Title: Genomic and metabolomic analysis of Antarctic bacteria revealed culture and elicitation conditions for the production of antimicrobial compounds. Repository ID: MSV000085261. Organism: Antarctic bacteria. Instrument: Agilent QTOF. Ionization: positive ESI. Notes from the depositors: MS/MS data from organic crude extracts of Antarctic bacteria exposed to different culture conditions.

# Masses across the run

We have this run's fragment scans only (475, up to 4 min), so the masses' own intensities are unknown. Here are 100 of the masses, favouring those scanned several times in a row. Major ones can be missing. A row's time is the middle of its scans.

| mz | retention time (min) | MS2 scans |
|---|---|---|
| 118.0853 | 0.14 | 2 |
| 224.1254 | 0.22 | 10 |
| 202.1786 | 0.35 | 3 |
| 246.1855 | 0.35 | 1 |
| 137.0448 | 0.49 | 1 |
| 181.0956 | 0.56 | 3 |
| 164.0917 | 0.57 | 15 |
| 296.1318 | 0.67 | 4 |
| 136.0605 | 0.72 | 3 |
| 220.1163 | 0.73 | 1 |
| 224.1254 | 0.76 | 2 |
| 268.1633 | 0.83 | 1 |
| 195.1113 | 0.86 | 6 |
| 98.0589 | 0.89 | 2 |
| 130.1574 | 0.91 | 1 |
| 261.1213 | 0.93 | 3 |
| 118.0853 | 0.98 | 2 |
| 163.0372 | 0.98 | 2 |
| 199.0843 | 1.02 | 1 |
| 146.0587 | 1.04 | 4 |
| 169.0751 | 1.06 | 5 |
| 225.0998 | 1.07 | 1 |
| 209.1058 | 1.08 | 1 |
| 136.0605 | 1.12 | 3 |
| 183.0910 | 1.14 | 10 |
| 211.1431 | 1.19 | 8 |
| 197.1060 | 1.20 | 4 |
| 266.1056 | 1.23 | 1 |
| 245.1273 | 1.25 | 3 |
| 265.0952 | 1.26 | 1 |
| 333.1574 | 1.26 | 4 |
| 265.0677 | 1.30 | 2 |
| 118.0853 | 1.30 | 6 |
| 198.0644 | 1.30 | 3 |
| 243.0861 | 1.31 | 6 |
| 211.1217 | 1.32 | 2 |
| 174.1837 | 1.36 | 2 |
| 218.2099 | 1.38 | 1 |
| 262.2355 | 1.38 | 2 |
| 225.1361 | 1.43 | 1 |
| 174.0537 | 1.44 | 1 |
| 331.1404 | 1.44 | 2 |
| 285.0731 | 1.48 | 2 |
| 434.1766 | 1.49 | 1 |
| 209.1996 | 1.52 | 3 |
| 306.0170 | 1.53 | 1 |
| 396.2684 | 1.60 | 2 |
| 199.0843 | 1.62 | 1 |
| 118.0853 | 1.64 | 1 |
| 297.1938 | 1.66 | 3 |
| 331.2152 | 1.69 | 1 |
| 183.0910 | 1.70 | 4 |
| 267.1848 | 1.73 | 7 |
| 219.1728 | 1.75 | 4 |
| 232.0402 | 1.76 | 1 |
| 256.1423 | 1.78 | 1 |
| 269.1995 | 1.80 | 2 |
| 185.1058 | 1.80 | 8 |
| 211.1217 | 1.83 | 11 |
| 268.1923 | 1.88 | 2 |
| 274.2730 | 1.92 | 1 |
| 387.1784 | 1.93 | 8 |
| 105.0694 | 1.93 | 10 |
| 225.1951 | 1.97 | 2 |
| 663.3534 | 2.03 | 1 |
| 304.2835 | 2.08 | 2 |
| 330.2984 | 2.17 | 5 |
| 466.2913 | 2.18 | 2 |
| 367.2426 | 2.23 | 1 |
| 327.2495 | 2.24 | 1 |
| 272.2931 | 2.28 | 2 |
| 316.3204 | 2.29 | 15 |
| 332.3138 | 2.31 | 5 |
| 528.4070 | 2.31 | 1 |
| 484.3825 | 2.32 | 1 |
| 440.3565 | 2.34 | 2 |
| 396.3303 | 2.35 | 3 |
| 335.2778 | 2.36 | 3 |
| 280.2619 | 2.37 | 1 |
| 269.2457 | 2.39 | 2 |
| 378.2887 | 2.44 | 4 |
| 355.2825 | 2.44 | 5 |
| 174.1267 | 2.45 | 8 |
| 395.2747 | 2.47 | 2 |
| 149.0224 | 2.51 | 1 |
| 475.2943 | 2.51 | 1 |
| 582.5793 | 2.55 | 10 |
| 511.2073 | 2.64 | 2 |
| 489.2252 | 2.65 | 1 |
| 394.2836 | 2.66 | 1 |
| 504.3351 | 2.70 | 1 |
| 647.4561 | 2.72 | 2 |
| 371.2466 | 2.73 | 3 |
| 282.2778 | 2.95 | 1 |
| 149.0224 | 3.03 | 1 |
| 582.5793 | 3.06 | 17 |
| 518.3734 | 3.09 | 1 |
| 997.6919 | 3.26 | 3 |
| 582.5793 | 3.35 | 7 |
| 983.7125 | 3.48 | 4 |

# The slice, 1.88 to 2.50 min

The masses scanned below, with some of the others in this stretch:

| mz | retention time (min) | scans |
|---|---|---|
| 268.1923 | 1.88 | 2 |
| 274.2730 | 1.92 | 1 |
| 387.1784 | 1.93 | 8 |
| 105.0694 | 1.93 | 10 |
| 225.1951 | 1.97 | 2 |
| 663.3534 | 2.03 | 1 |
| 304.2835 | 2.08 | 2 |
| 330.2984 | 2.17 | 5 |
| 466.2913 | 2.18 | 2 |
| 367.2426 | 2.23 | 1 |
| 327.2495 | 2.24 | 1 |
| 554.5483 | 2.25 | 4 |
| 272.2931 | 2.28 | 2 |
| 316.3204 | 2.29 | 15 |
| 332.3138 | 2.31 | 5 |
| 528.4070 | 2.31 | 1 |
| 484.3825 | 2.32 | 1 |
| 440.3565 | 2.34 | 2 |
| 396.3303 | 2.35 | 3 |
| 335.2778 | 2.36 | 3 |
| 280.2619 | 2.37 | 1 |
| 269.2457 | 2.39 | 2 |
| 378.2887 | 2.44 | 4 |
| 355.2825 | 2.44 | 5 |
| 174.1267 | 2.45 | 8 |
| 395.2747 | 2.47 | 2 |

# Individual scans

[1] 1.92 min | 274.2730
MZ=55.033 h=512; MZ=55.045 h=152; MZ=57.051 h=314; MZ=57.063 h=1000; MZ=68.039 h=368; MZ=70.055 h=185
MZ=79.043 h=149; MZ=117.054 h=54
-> Composition C16H36NO2+; not identified further. A better scan would help confirm this. Some main peaks are unassigned, so the spectrum may be mixed.

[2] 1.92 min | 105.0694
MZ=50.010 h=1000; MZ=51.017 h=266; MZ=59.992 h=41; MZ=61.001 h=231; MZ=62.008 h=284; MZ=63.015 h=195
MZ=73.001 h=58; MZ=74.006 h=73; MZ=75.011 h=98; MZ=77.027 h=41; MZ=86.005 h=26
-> Composition C8H9+; not identified further. Some main peaks are unassigned, so the spectrum may be mixed.

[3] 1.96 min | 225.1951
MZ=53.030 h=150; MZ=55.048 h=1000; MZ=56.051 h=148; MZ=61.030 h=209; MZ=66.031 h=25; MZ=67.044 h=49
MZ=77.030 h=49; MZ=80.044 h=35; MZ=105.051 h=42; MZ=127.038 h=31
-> Best ion formula, uncertain: C13H25N2O+. A better scan would help confirm this. Some main peaks are unassigned, so the spectrum may be mixed.

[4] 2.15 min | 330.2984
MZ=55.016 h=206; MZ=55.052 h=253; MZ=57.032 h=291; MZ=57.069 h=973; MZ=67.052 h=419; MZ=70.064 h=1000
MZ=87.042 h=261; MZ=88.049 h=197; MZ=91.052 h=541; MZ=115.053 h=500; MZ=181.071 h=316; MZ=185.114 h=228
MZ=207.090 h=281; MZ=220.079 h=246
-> Best ion formula, uncertain: C19H40NO3+. Some main peaks are unassigned, so the spectrum may be mixed.

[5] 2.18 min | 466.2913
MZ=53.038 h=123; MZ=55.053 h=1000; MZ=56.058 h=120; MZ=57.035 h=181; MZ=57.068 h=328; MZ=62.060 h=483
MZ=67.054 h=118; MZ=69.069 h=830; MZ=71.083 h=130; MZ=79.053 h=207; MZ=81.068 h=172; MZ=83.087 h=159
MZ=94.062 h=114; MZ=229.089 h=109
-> C22H45NO7P+; most likely C22H44NO7P as [M+H]+. No structure assigned. Class: Glycerophospholipids.
Peak formulas, by exact mass:
53.038 C4H5+
55.053 C4H7+
57.035 C3H5O+
57.068 C4H9+
62.060 C2H8NO+
67.054 C5H7+
69.069 C5H9+
79.053 C6H7+
81.068 C6H9+

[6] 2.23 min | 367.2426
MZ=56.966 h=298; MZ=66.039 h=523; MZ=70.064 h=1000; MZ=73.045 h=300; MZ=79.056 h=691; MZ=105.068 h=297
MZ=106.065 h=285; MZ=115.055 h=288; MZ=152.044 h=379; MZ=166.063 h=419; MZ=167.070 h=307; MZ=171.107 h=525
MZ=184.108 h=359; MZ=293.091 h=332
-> Small ions: 70.064 C4H8N+. Possible markers: 70.064 (proline immonium). No formula scored well. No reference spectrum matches.

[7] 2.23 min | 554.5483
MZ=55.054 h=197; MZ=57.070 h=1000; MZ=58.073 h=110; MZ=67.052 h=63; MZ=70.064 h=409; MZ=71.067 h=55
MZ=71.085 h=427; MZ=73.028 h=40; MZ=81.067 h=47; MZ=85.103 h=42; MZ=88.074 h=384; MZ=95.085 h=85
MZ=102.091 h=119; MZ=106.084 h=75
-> Best ion formula, uncertain: C35H72NO3+.
Peak formulas, by exact mass:
55.054 C4H7+
57.070 C4H9+
71.085 C5H11+
73.028 C3H5O2+
95.085 C7H11+

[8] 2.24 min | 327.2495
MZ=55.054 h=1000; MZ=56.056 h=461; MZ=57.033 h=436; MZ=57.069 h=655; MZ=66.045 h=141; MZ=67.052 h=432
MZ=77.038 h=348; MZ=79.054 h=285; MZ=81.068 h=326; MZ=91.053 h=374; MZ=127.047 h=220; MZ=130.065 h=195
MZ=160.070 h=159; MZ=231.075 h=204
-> Best ion formula, uncertain: C19H35O4+.
Peak formulas, by exact mass:
55.054 C4H7+
57.033 C3H5O+
57.069 C4H9+
77.038 C6H5+
79.054 C6H7+
81.068 C6H9+
91.053 C7H7+

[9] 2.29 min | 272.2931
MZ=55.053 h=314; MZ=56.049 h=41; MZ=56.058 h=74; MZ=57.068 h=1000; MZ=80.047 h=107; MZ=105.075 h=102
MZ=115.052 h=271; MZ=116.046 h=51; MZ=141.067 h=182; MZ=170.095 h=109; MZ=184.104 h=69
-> Best ion formula, uncertain: C17H38NO+. A better scan would help confirm this.
Peak formulas, by exact mass:
55.053 C4H7+
56.049 C3H6N+
57.068 C4H9+

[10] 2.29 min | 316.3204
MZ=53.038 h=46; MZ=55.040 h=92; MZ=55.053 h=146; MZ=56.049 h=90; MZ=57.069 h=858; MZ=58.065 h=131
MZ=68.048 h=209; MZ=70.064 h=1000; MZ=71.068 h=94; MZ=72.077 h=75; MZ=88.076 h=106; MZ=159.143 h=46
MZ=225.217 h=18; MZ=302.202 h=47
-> Tentatively 2-[2-hydroxyethyl(pentadecyl)amino]ethanol, CCCCCCCCCCCCCCCN(CCO)CCO or a related isomer (C19H41NO2, [M+H]+). Class: Organonitrogen compounds.
Peak formulas, by exact mass:
53.038 C4H5+
55.053 C4H7+
56.049 C3H6N+
57.069 C4H9+
58.065 C3H8N+
68.048 C4H6N+
70.064 C4H8N+
88.076 C4H10NO+

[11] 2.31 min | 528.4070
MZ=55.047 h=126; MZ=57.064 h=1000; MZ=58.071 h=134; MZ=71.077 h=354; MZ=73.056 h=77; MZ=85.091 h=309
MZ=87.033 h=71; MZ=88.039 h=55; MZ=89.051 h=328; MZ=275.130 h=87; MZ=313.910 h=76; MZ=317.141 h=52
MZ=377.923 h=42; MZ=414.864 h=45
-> Best ion formula, uncertain: C26H58NO9+. A better scan would help confirm this. Some main peaks are unassigned, so the spectrum may be mixed.

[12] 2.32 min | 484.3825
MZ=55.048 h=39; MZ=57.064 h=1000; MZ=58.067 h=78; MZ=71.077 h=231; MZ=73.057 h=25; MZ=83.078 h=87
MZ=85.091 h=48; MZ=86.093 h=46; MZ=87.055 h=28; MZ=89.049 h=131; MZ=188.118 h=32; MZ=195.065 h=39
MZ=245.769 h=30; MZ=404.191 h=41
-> Best ion formula, uncertain: C24H54NO8+. A better scan would help confirm this. Some main peaks are unassigned, so the spectrum may be mixed.

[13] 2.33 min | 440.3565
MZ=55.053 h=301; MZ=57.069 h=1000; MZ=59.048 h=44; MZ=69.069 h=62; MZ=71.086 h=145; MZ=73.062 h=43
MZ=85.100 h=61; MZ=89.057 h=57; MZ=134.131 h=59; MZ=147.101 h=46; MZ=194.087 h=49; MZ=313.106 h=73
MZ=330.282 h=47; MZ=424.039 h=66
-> C22H50NO7+; most likely C22H46O7 as [M+NH4]+. No structure assigned. Class: Organooxygen compounds.
Peak formulas, by exact mass:
55.053 C4H7+
57.069 C4H9+
59.048 C3H7O+
69.069 C5H9+
71.086 C5H11+
85.100 C6H13+
147.101 C7H15O3+
Possible structures for C22H46O7 [M+NH4]+ (probability):
CCCCCCCCCCOCCOCCOCCOCCOCCOCCO 0.50
something else 0.50

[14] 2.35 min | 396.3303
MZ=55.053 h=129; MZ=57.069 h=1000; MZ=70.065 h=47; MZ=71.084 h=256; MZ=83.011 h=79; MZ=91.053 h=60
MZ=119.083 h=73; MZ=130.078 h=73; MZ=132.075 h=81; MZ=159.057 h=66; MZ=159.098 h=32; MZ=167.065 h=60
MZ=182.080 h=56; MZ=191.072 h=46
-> Best ion formula, uncertain: C20H46NO6+.
Peak formulas, by exact mass:
55.053 C4H7+
57.069 C4H9+
91.053 C7H7+
Possible structures for C20H42O6 [M+NH4]+ (probability):
2-[2-[2-[2-(2-decoxyethoxy)ethoxy]ethoxy]ethoxy]ethanol, CCCCCCCCCCOCCOCCOCCOCCOCCO 0.16
CCCCC(CC)CCCOCCOCCOCCOCCOCCO 0.06
CCCCCCC(C)CCOCCOCCOCCOCCOCCO 0.04
something else 0.74

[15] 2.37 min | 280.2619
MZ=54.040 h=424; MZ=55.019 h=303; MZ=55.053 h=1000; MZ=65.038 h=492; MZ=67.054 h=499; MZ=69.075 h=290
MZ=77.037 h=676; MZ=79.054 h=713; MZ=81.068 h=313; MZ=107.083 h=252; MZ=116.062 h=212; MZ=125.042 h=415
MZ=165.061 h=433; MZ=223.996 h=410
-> Best ion formula, uncertain: C18H34NO+.
Peak formulas, by exact mass:
55.019 C3H3O+
55.053 C4H7+
65.038 C5H5+
67.054 C5H7+
77.037 C6H5+
79.054 C6H7+

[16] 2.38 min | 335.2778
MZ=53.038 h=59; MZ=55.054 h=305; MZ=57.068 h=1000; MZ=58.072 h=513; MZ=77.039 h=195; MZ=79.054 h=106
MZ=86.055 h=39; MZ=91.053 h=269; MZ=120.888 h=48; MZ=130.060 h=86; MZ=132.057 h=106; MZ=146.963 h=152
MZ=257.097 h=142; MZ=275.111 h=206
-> Composition C18H39O5+; not identified further. A better scan would help confirm this. Some main peaks are unassigned, so the spectrum may be mixed.

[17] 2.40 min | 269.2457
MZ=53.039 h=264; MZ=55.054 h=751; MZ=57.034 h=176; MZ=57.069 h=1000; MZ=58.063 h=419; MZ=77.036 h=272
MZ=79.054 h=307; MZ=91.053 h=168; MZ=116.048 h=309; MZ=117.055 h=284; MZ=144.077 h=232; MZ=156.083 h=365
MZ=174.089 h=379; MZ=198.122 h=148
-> Best ion formula, uncertain: C17H33O2+. Some main peaks are unassigned, so the spectrum may be mixed.

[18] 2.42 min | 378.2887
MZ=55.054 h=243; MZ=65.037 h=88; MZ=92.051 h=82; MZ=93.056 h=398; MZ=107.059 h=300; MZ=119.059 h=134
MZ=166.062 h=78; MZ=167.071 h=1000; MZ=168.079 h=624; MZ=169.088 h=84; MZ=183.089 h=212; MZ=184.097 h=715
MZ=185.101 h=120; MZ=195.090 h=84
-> Small ions: 55.054 C4H7+. No formula scored well. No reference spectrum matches.

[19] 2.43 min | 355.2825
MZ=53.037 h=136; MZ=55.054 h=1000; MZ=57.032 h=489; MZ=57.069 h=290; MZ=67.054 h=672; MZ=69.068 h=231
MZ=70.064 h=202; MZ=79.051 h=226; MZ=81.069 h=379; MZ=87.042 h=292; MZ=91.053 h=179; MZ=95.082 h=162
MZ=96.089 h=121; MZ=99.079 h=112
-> Small ions: 70.064 C4H8N+, 69.068 C5H9+, 67.054 C5H7+, 57.069 C4H9+, 57.032 C3H5O+, 55.054 C4H7+. Possible markers: 70.064 (proline immonium). No formula scored well. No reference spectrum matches.

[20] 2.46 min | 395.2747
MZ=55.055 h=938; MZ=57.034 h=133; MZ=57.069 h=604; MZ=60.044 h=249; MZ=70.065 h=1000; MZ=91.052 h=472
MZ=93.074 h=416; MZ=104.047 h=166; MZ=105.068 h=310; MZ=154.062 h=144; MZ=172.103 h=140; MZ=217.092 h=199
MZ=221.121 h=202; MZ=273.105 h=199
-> Small ions: 70.065 C4H8N+, 60.044 C2H6NO+, 57.069 C4H9+, 57.034 C3H5O+, 55.055 C4H7+. Possible markers: 70.065 (proline immonium). No formula scored well. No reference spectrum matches.

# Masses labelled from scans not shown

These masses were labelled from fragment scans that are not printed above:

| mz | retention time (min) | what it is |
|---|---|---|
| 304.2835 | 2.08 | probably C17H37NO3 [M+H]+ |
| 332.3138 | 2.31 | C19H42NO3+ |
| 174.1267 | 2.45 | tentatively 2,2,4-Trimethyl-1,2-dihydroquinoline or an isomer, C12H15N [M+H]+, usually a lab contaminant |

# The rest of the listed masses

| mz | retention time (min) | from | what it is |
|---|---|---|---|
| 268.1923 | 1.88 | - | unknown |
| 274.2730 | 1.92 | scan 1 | probably C16H36NO2+ (the spectrum may be mixed) |
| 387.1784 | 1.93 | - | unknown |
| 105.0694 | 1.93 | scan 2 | probably C8H9+ (the spectrum may be mixed) |
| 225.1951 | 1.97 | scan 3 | tentatively C13H25N2O+ (the spectrum may be mixed) |
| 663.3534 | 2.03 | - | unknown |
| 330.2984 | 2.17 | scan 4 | tentatively C19H40NO3+ (the spectrum may be mixed) |
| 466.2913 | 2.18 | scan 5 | probably C22H44NO7P [M+H]+ |
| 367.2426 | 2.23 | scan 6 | unknown |
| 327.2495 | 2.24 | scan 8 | tentatively C19H35O4+ |
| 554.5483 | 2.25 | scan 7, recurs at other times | tentatively C35H72NO3+ (perhaps background, or a peak's tail) |
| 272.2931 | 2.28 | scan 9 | tentatively C17H38NO+ |
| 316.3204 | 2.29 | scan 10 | tentatively 2-[2-hydroxyethyl(pentadecyl)amino]ethanol or an isomer, C19H41NO2 [M+H]+, usually a lab contaminant |
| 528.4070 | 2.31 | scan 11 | tentatively C26H58NO9+ (the spectrum may be mixed) |
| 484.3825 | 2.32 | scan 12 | tentatively C24H54NO8+ (the spectrum may be mixed) |
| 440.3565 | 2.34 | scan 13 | probably C22H46O7 [M+NH4]+ |
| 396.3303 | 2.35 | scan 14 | tentatively C20H46NO6+ |
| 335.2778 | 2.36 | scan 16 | probably C18H39O5+ (the spectrum may be mixed) |
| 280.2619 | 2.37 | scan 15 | tentatively C18H34NO+ |
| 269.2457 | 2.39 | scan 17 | tentatively C17H33O2+ (the spectrum may be mixed) |
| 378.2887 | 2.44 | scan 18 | unknown |
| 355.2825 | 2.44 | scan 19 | unknown |
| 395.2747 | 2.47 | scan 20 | unknown |